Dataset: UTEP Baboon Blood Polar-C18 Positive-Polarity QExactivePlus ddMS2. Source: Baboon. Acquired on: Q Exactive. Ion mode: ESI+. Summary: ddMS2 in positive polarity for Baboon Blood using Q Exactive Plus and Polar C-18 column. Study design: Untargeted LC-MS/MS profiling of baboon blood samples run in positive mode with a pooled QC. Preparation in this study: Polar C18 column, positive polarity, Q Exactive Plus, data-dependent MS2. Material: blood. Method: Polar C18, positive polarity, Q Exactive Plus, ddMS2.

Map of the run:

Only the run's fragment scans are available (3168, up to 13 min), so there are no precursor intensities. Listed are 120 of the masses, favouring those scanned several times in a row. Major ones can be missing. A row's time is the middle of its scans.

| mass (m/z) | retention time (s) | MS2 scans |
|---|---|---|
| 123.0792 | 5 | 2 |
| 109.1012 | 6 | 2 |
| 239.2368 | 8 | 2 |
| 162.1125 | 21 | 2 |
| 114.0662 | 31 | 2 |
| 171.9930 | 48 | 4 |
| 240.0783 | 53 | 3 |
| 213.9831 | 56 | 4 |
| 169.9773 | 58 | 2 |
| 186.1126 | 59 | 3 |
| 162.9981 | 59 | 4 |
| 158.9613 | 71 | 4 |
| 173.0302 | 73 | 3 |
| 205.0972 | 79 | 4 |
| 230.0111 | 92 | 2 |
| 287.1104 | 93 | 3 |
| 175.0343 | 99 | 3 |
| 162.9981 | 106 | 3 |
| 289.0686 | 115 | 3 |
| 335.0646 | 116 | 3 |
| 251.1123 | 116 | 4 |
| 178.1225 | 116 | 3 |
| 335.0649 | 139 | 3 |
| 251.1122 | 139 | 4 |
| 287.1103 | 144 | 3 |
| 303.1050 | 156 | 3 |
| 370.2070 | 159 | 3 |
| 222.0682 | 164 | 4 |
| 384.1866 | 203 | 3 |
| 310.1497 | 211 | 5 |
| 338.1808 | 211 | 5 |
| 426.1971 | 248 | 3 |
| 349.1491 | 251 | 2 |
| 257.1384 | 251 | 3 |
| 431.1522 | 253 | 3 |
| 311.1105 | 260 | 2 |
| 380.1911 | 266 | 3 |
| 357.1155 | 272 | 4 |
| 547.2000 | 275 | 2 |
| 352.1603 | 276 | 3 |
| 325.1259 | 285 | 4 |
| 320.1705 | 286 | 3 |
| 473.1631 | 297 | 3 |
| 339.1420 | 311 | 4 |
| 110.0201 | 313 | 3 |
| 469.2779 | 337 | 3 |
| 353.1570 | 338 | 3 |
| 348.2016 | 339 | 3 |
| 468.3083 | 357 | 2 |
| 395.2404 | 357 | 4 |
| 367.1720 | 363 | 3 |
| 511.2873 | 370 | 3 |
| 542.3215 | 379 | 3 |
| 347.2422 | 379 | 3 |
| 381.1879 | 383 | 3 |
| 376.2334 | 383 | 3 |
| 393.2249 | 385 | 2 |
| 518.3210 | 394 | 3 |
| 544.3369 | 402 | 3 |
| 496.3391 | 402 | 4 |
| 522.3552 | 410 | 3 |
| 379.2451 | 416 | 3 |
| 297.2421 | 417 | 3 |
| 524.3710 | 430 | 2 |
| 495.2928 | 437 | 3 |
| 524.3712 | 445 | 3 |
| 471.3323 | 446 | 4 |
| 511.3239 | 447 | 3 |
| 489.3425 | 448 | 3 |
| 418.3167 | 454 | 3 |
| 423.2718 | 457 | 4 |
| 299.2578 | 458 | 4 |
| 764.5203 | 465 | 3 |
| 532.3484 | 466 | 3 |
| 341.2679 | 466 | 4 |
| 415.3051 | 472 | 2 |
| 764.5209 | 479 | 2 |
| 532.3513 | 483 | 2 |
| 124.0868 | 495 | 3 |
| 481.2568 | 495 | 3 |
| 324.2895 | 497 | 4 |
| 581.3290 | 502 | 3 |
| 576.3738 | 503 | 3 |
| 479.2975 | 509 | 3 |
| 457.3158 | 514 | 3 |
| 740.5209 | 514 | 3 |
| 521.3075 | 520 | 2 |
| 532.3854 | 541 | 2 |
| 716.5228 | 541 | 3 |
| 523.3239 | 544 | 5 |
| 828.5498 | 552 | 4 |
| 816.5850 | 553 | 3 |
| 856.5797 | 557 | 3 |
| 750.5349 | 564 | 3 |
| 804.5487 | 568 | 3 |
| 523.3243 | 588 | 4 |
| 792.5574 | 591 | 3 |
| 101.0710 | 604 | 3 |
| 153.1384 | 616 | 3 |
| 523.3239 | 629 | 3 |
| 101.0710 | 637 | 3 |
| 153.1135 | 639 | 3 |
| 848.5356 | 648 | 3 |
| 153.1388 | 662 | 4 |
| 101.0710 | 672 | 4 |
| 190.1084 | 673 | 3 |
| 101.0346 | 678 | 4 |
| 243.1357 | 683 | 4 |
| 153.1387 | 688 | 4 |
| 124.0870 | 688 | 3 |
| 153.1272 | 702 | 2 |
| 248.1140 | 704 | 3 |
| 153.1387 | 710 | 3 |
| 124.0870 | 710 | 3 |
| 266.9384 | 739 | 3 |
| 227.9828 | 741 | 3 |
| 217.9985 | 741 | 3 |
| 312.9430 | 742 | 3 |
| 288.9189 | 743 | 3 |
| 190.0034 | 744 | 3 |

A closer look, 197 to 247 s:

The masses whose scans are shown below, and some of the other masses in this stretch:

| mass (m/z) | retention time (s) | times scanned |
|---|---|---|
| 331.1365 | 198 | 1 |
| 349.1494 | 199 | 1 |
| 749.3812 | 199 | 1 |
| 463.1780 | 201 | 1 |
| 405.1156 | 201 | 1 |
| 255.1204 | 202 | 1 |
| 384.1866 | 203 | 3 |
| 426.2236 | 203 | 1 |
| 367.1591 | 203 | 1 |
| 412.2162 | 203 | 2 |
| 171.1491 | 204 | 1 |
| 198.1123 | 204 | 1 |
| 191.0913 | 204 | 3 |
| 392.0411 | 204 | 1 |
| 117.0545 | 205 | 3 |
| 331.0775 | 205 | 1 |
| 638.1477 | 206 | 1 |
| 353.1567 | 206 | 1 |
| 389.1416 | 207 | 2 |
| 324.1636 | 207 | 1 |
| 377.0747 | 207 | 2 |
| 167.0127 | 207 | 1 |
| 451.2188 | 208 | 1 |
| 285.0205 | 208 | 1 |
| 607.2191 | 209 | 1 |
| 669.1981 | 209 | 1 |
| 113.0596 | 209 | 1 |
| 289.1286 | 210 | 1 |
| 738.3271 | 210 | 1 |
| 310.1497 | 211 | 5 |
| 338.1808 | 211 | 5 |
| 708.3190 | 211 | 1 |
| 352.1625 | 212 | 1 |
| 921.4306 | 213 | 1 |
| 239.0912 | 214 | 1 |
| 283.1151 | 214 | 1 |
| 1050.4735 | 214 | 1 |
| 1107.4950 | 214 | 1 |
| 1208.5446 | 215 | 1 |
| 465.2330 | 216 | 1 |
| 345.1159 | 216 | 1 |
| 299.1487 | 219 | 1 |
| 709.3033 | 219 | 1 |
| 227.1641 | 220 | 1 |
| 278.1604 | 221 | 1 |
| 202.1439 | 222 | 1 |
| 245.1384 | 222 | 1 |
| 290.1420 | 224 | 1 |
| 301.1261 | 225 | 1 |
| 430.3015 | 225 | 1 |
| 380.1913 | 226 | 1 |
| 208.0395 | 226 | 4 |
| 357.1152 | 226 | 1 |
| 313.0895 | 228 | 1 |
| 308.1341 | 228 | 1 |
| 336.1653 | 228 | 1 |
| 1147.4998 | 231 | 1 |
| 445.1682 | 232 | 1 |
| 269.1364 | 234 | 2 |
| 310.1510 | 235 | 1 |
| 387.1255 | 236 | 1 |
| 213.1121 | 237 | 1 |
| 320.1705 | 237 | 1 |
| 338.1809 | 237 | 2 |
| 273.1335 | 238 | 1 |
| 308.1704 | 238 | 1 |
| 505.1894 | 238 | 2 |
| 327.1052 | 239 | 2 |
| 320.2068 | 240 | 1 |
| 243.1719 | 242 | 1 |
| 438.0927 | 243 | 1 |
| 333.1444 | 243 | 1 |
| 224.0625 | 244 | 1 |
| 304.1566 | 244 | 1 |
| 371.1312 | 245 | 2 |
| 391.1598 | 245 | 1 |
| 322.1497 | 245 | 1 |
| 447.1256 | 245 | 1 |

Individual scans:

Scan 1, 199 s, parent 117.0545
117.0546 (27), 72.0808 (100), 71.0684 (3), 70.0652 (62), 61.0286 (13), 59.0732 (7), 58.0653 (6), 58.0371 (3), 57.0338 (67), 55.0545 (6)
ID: Neutral losses: C2H4O2 to 57.0338. Low-mass fragments fit 61.0286 C2H5O2+, 57.0338 C3H5O+, 55.0545 C4H7+.

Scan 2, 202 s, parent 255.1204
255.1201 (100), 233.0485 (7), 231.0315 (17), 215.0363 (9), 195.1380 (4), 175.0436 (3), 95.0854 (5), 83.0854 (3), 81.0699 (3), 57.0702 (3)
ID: Best ion formula, uncertain: C11H20NaO5+. The call may need more than this one scan.

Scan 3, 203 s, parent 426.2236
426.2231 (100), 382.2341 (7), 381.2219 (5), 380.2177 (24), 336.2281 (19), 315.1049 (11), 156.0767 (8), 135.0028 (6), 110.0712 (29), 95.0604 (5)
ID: Best ion formula, uncertain: C20H32N3O7+. Estimated probability 0.51.
Peak formulas, by exact mass: 95.0604 = C5H7N2+; 110.0712 = C5H8N3+; 135.0028 = C2H3N2O5+; 156.0767 = C6H10N3O2+; 315.1049 = C12H17N3O7+•; 336.2281 = C18H30N3O3+ (C2H2O4 lost); 380.2177 = C19H30N3O5+ (CH2O2 lost); 382.2341 = C19H32N3O5+ (CO2 lost); 426.2231 = C20H32N3O7+ precursor

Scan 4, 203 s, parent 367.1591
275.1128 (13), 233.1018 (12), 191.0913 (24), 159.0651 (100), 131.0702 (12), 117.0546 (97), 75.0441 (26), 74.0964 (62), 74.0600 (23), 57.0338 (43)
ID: Likely formula C15H26O10 ([M+H]+, ion C15H27O10+). Estimated probability 0.83.
Peak formulas, by exact mass: 57.0338 = C3H5O+; 75.0441 = C3H7O2+; 117.0546 = C5H9O3+; 131.0702 = C6H11O3+; 159.0651 = C7H11O4+; 191.0913 = C8H15O5+ (C7H12O5 lost); 233.1018 = C10H17O6+ (C5H10O4 lost); 275.1128 = C12H19O7+ (C3H8O3 lost)
Structure candidates for C15H26O10 [M+H]+, most likely first: 14% CC(=O)OCC(COCC(COCC(O)CO)OC(C)=O)OC(C)=O (in silico); 5% CC(=O)OCC(CO)OCC(CO)OCC(COC(C)=O)OC(C)=O; 3% CC(=O)OCC(O)COCC(COCC(O)COC(C)=O)OC(C)=O; 78% not listed

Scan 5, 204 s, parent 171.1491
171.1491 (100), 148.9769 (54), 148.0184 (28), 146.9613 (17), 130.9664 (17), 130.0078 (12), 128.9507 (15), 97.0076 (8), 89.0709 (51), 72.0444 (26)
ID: Best ion formula, uncertain: C9H19N2O+.

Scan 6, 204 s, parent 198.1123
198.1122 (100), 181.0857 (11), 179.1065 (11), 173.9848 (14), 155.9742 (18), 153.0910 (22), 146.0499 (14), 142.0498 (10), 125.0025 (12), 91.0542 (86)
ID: Best ion formula, uncertain: C10H16NO3+. Estimated probability 0.84.
Peak formulas, by exact mass: 91.0542 = C7H7+ (C3H9NO3 lost); 142.0498 = C6H8NO3+ (C4H8 lost); 153.0910 = C9H13O2+ (CH3NO lost); 181.0857 = C10H13O3+ (NH3 lost); 198.1122 = C10H16NO3+ precursor

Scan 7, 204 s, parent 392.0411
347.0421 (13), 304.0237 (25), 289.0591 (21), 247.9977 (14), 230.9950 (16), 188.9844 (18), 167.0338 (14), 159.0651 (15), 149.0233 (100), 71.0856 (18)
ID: Low-mass fragments fit 159.0651 C7H11O4+, 71.0856 C5H11+.

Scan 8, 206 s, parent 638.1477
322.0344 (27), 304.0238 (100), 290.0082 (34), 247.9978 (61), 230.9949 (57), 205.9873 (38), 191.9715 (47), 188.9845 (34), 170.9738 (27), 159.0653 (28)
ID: Low-mass fragments fit 159.0653 C7H11O4+.

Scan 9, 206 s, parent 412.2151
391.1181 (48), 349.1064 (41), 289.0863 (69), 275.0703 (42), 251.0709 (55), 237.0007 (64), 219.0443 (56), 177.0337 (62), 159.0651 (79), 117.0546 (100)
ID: Low-mass fragments fit 159.0651 C7H11O4+, 117.0546 C5H9O3+.

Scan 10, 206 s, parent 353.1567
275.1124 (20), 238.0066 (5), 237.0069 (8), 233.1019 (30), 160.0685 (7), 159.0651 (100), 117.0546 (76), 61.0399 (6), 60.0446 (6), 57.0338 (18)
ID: Candidate ion formulas, none certain: C16H26NaO7+, score 0.25. Low-mass fragments fit 159.0651 C7H11O4+, 117.0546 C5H9O3+, 60.0446 C2H6NO+, 57.0338 C3H5O+.

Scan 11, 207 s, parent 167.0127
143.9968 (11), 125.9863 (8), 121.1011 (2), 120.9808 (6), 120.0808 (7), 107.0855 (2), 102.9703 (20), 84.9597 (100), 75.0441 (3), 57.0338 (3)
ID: Likely inorganic or metal-containing ion. Estimated probability 0.80.

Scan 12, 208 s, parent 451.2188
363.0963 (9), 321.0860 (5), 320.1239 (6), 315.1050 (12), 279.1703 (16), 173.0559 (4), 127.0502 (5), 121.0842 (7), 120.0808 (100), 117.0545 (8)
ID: Likely formula C21H30N4O7 ([M+H]+, ion C21H31N4O7+). Estimated probability 0.78.
Peak formulas, by exact mass: 117.0545 = C5H9O3+; 120.0808 = C8H10N+; 127.0502 = C5H7N2O2+; 173.0559 = C6H9N2O4+; 279.1703 = C15H23N2O3+ (C6H8N2O4 lost); 315.1050 = C12H17N3O7+•; 320.1239 = C15H18N3O5+ (C6H13NO2 lost)

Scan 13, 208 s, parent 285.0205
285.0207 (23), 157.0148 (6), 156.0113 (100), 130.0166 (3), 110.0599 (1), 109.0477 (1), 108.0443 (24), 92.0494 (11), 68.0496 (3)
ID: Sulfachloropyridazine, C10H9ClN4O2S, [M+H]+, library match (level 2). SMILES Nc1ccc(S(=O)(=O)Nc2ccc(Cl)nn2)cc1 Alternative with the same formula: Sulfaclozine (Nc1ccc(S(=O)(=O)Nc2cncc(Cl)n2)cc1).
Peak formulas, by exact mass: 92.0494 = C6H6N+ (C4H4ClN3O2S lost); 108.0443 = C6H6NO+ (C4H4ClN3OS lost); 110.0599 = C6H8NO+ (C4H2ClN3OS lost); 130.0166 = C4H5ClN3+ (C6H5NO2S lost); 156.0113 = C6H6NO2S+ (C4H4ClN3 lost); 285.0207 = C10H10ClN4O2S+ precursor

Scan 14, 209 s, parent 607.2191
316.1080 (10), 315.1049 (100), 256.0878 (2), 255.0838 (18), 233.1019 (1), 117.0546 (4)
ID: Likely formula C12H20O8 ([2M+Na]+, ion C24H40NaO16+). Another ion of the same compound would help confirm this. Estimated probability 0.90.
Peak formulas, by exact mass: 255.0838 = C10H16NaO6+; 315.1049 = C12H20NaO8+

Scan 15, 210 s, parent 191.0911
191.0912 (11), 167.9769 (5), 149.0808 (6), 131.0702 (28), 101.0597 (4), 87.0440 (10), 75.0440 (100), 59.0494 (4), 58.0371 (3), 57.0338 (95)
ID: Composition C8H15O5+; not identified further. Estimated probability 0.99.
Peak formulas, by exact mass: 57.0338 = C3H5O+ (C5H10O4 lost); 75.0440 = C3H7O2+ (C5H8O3 lost); 87.0440 = C4H7O2+ (C4H8O3 lost); 131.0702 = C6H11O3+ (C2H4O2 lost); 149.0808 = C6H13O4+ (C2H2O lost); 191.0912 = C8H15O5+ precursor

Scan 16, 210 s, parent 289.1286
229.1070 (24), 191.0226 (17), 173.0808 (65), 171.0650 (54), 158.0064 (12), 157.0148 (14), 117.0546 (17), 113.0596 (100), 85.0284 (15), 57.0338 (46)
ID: Best ion formula, uncertain: C13H21O7+. Estimated probability 0.69.
Peak formulas, by exact mass: 57.0338 = C3H5O+; 85.0284 = C4H5O2+; 113.0596 = C6H9O2+ (C7H12O5 lost); 117.0546 = C5H9O3+ (C8H12O4 lost); 171.0650 = C8H11O4+ (C5H10O3 lost); 173.0808 = C8H13O4+ (C5H8O3 lost); 229.1070 = C11H17O5+ (C2H4O2 lost)

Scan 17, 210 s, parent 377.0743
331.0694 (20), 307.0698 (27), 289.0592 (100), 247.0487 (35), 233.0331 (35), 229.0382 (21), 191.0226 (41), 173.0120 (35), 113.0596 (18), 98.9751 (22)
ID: Likely metal adduct ion. Estimated probability 0.60.

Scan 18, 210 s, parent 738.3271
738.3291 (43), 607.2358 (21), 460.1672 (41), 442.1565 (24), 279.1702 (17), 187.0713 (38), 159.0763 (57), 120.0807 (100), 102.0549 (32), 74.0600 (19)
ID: Candidate ion formulas, none certain: C31H52N3O17+, score 0.11. Low-mass fragments fit 159.0763 C6H11N2O3+, 120.0807 C8H10N+, 102.0549 C4H8NO2+, 74.0600 C3H8NO+.

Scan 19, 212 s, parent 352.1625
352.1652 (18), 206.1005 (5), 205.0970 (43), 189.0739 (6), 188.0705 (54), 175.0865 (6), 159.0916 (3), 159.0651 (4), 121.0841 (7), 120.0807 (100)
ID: Candidate ion formulas, none certain: C18H23N3NaO3+, score 0.14. Low-mass fragments fit 120.0807 C8H10N+.

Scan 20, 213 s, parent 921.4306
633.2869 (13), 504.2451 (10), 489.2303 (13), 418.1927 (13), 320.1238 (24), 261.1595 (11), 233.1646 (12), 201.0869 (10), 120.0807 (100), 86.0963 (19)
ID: Likely formula C40H60N10O15 ([M+H]+, ion C40H61N10O15+). Estimated probability 0.84.
Peak formulas, by exact mass: 86.0963 = C5H12N+; 120.0807 = C8H10N+; 201.0869 = C8H13N2O4+; 233.1646 = C14H21N2O+; 261.1595 = C15H21N2O2+; 320.1238 = C15H18N3O5+

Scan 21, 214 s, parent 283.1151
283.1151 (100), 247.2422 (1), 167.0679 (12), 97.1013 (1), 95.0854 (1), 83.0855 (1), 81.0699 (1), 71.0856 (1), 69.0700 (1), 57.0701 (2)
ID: Best ion formula, uncertain: C12H20NaO6+. Estimated probability 0.74.
Peak formulas, by exact mass: 57.0701 = C4H9+; 69.0700 = C5H9+; 71.0856 = C5H11+; 81.0699 = C6H9+; 83.0855 = C6H11+; 95.0854 = C7H11+ (C5H9NaO6 lost); 97.1013 = C7H13+ (C5H7NaO6 lost); 167.0679 = C7H12NaO3+ (C5H8O3 lost); 283.1151 = C12H20NaO6+ precursor

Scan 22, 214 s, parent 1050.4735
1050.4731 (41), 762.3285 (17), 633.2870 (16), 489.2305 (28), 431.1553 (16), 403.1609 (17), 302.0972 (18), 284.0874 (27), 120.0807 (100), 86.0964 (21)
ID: Best ion formula, uncertain: C45H68N11O18+. Estimated probability 0.55.
Peak formulas, by exact mass: 86.0964 = C5H12N+; 120.0807 = C8H10N+; 284.0874 = C11H14N3O6+; 1050.4731 = C45H68N11O18+ precursor

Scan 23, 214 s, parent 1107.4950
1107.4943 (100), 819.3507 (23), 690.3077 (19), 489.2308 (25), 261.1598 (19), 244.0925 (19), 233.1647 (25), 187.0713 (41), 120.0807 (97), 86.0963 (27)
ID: Low-mass fragments fit 120.0807 C8H10N+, 86.0963 C5H12N+.

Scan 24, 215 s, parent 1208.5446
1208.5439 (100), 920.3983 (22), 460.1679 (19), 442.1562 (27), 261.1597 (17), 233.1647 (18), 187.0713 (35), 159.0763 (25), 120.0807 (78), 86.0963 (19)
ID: Low-mass fragments fit 159.0763 C6H11N2O3+, 120.0807 C8H10N+, 86.0963 C5H12N+.

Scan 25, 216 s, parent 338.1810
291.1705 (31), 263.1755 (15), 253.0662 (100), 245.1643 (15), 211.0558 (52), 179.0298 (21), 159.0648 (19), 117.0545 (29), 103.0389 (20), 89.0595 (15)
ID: Best ion formula, uncertain: C14H28NO8+. A better scan would help confirm this. Some main peaks are unassigned, so the spectrum may be mixed.

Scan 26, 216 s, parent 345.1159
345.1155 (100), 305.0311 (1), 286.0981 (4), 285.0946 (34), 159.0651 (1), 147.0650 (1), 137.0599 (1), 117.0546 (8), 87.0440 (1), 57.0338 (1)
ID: Candidate ion formulas, none certain: C19H21O4S+, score 0.20. Neutral losses: C2H4O2 to 285.0946. Low-mass fragments fit 117.0546 C5H9O3+.

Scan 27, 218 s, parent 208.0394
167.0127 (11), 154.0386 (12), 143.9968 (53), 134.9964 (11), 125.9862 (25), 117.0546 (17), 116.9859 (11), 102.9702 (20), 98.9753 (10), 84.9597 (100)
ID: Reads as calcium adduct ion (CaC7H10N3O2+). Estimated probability 0.51.

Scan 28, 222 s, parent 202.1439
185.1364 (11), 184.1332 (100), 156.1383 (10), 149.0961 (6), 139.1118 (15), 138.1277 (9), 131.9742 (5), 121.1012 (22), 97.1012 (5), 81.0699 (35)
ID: [M+H]+ of C10H19NO3; best candidate, uncertain: 10-amino-10-oxodecanoic acid, NC(=O)CCCCCCCCC(=O)O. Estimated probability 0.59.
Peak formulas, by exact mass: 81.0699 = C6H9+ (C4H11NO3 lost); 97.1012 = C7H13+ (C3H7NO3 lost); 121.1012 = C9H13+; 138.1277 = C9H16N+ (CH2O2 + H2O lost); 139.1118 = C9H15O+ (CH5NO2 lost); 149.0961 = C10H13O+ (2 H2O + NH3 lost); 156.1383 = C9H18NO+ (CH2O2 lost); 184.1332 = C10H18NO2+ (H2O lost)
Structure candidates for C10H19NO3 [M+H]+, most likely first: 59% 10-amino-10-oxodecanoic acid, NC(=O)CCCCCCCCC(=O)O; 8% 8-amino-3,6-dimethyl-8-oxooctanoic acid, CC(CCC(C)CC(=O)O)CC(N)=O; 33% not listed

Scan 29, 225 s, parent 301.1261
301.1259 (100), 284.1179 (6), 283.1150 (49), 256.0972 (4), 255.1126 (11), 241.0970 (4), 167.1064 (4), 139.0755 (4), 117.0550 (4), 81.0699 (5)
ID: Candidate ion formulas, none certain: C12H22NaO7+, score 0.52. If right, neutral C12H22O7, [M+Na]+. Assuming C12H22NaO7+: assigned product ions: 283.1150 C12H20NaO6+, 167.1064 C10H15O2+, 139.0755 C8H11O2+, 117.0550 C5H9O3+, 81.0699 C6H9+. Neutral losses: H2O to 283.1150.

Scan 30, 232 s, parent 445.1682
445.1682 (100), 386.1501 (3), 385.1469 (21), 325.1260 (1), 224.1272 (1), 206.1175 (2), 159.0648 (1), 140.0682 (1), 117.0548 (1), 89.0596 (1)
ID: Neutral losses: C2H4O2 to 385.1469. Low-mass fragments fit 117.0548 C5H9O3+, 89.0596 C4H9O2+.

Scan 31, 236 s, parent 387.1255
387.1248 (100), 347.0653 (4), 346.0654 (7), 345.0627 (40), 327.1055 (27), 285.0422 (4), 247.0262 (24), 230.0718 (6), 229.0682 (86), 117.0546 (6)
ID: Neutral losses: C2H4O2 to 327.1055. Low-mass fragments fit 117.0546 C5H9O3+.

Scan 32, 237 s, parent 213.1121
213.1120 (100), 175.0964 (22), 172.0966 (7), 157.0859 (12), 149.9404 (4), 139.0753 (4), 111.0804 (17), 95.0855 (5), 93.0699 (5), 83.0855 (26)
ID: Composition C11H17O4+; not identified further. Estimated probability 0.99.
Peak formulas, by exact mass: 83.0855 = C6H11+ (C5H6O4 lost); 93.0699 = C7H9+ (C4H8O4 lost); 95.0855 = C7H11+ (C4H6O4 lost); 111.0804 = C7H11O+ (C4H6O3 lost); 139.0753 = C8H11O2+ (C3H6O2 lost); 157.0859 = C8H13O3+ (C3H4O lost); 175.0964 = C8H15O4+ (C3H2 lost); 213.1120 = C11H17O4+ precursor
Structure candidates, most likely first: 26% 8-oxo-8-prop-2-ynoxyoctanoic acid, C#CCOC(=O)CCCCCCC(=O)O as [M+H]+; 12% 8-(oxiran-2-ylmethoxy)-8-oxooctanoic acid, O=C(O)CCCCCCC(=O)OCC1CO1 as [M+H-H2O]+; 62% not listed

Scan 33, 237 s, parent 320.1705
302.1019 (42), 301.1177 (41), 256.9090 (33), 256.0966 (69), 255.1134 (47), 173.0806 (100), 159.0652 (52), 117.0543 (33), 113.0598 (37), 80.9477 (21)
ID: Best ion formula, uncertain: C14H26NO7+. The call may need more than this one scan. Estimated probability 0.58.
Peak formulas, by exact mass: 113.0598 = C6H9O2+; 117.0543 = C5H9O3+; 159.0652 = C7H11O4+ (C7H15NO3 lost); 173.0806 = C8H13O4+ (C6H13NO3 lost)

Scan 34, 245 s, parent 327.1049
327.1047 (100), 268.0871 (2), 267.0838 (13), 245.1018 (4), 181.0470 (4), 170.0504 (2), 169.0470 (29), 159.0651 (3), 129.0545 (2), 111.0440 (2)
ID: Likely formula C13H20O8 ([M+Na]+, ion C13H20NaO8+). Estimated probability 0.99. Class: Carboxylic acids and derivatives.
Peak formulas, by exact mass: 111.0440 = C6H7O2+; 129.0545 = C6H9O3+ (C7H11NaO5 lost); 159.0651 = C7H11O4+ (C6H9NaO4 lost); 169.0470 = C6H10NaO4+ (C7H10O4 lost); 181.0470 = C7H10NaO4+ (C6H10O4 lost); 245.1018 = C11H17O6+ (C2H3NaO2 lost); 267.0838 = C11H16NaO6+ (C2H4O2 lost); 327.1047 = C13H20NaO8+ precursor
Structure candidates for C13H20O8 [M+Na]+, most likely first: 8% CC(=O)OCC(COC(=O)CCCCC(=O)O)OC(C)=O (in silico); 7% CC(=O)OCC(COC(C)=O)OC(=O)CCCCC(=O)O (in silico); 85% not listed

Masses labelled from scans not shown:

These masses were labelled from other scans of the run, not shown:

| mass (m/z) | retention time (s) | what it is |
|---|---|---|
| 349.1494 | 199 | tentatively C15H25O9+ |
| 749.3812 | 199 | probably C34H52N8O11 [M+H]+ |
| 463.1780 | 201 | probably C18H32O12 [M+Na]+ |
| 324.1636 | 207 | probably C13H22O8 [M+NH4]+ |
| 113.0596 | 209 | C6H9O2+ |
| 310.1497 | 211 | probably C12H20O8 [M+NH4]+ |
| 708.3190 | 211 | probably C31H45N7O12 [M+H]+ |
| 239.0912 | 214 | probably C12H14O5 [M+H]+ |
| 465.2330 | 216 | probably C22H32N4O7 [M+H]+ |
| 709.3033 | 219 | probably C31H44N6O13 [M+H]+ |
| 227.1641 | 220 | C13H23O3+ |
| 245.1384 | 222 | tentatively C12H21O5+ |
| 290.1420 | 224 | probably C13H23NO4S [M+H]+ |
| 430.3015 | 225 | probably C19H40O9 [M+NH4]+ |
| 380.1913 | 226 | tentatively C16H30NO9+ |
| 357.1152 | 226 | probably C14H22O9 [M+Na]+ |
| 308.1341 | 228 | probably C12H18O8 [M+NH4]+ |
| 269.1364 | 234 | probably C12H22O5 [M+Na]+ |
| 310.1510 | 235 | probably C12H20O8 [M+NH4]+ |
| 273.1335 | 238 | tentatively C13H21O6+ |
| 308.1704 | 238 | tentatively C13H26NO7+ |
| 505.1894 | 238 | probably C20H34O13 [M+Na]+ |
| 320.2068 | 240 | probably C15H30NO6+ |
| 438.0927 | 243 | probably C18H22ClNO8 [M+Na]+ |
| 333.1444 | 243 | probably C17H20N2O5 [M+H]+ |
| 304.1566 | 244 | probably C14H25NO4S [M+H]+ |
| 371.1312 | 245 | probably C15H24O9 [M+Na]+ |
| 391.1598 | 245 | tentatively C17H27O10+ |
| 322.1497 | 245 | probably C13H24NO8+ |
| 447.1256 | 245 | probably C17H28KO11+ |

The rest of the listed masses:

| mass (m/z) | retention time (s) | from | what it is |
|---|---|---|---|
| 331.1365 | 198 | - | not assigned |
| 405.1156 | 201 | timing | probably [M+K]+ of the molecule that gives 367.1591 (C15H26O10) |
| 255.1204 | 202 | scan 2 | tentatively C11H20NaO5+ |
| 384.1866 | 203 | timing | probably [M+NH4]+ of the molecule that gives 367.1591 (C15H26O10) |
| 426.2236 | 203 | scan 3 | tentatively C20H32N3O7+ |
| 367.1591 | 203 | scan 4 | probably C15H26O10 [M+H]+ |
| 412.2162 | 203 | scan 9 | not assigned |
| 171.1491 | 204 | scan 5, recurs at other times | tentatively C9H19N2O+ (perhaps background, or a peak's tail) |
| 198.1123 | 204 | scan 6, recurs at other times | tentatively C10H16NO3+ (perhaps background, or a peak's tail) |
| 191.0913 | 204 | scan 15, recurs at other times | C8H15O5+ (perhaps background, or a peak's tail) |
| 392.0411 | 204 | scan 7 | not assigned |
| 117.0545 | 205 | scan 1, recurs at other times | not assigned (perhaps background, or a peak's tail) |
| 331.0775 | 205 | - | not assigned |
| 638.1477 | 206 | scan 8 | not assigned |
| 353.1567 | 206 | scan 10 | not assigned |
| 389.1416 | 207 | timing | probably [M+Na]+ of the molecule that gives 367.1591 (C15H26O10) |
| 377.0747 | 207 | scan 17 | probably a metal adduct ion |
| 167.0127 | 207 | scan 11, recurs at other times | probably an inorganic or metal-containing ion (perhaps background, or a peak's tail) |
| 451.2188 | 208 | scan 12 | probably C21H30N4O7 [M+H]+ |
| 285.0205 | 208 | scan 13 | putatively Sulfachloropyridazine or an isomer, C10H9ClN4O2S [M+H]+, often an added standard |
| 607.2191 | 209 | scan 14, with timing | probably [2M+Na]+ of the molecule that gives 310.1497 (C12H20O8) |
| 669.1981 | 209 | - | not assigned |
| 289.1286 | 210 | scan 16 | tentatively C13H21O7+ |
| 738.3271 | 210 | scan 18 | not assigned |
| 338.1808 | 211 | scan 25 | tentatively C14H28NO8+ (the spectrum may be mixed) |
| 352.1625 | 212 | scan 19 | not assigned |
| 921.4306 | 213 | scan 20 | probably C40H60N10O15 [M+H]+ |
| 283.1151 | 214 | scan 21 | tentatively C12H20NaO6+ |
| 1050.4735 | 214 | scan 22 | tentatively C45H68N11O18+ |
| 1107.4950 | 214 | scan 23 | not assigned |
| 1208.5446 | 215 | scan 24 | not assigned |
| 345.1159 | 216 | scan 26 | not assigned |
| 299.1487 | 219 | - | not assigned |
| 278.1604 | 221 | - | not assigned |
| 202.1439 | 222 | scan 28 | tentatively 10-amino-10-oxodecanoic acid, C10H19NO3 [M+H]+ |
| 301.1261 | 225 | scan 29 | not assigned |
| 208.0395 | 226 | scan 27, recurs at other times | probably a calcium adduct ion (perhaps background, or a peak's tail) |
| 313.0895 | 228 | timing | probably [M+Na]+ of the molecule that gives 308.1341 (C12H18O8) |
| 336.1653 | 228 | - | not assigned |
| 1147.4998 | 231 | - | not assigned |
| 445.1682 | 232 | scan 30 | not assigned |
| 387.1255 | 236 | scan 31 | not assigned |
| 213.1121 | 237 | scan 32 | C11H17O4+ |
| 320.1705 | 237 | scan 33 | tentatively C14H26NO7+ |
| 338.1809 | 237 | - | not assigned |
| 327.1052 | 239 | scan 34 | probably C13H20O8 [M+Na]+ |
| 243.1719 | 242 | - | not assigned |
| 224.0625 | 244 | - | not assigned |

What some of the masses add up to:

- At 203 s, 4 masses probably come from one molecule, C15H26O10: 367.1591 [M+H]+, 389.1416 [M+Na]+, 384.1866 [M+NH4]+ and 405.1156 [M+K]+.
- At 211 s, 2 masses probably come from one molecule, C12H20O8: 310.1497 [M+NH4]+ and 607.2191 [2M+Na]+.
- At 228 s, 2 masses probably come from one molecule, C12H18O8: 308.1341 [M+NH4]+ and 313.0895 [M+Na]+.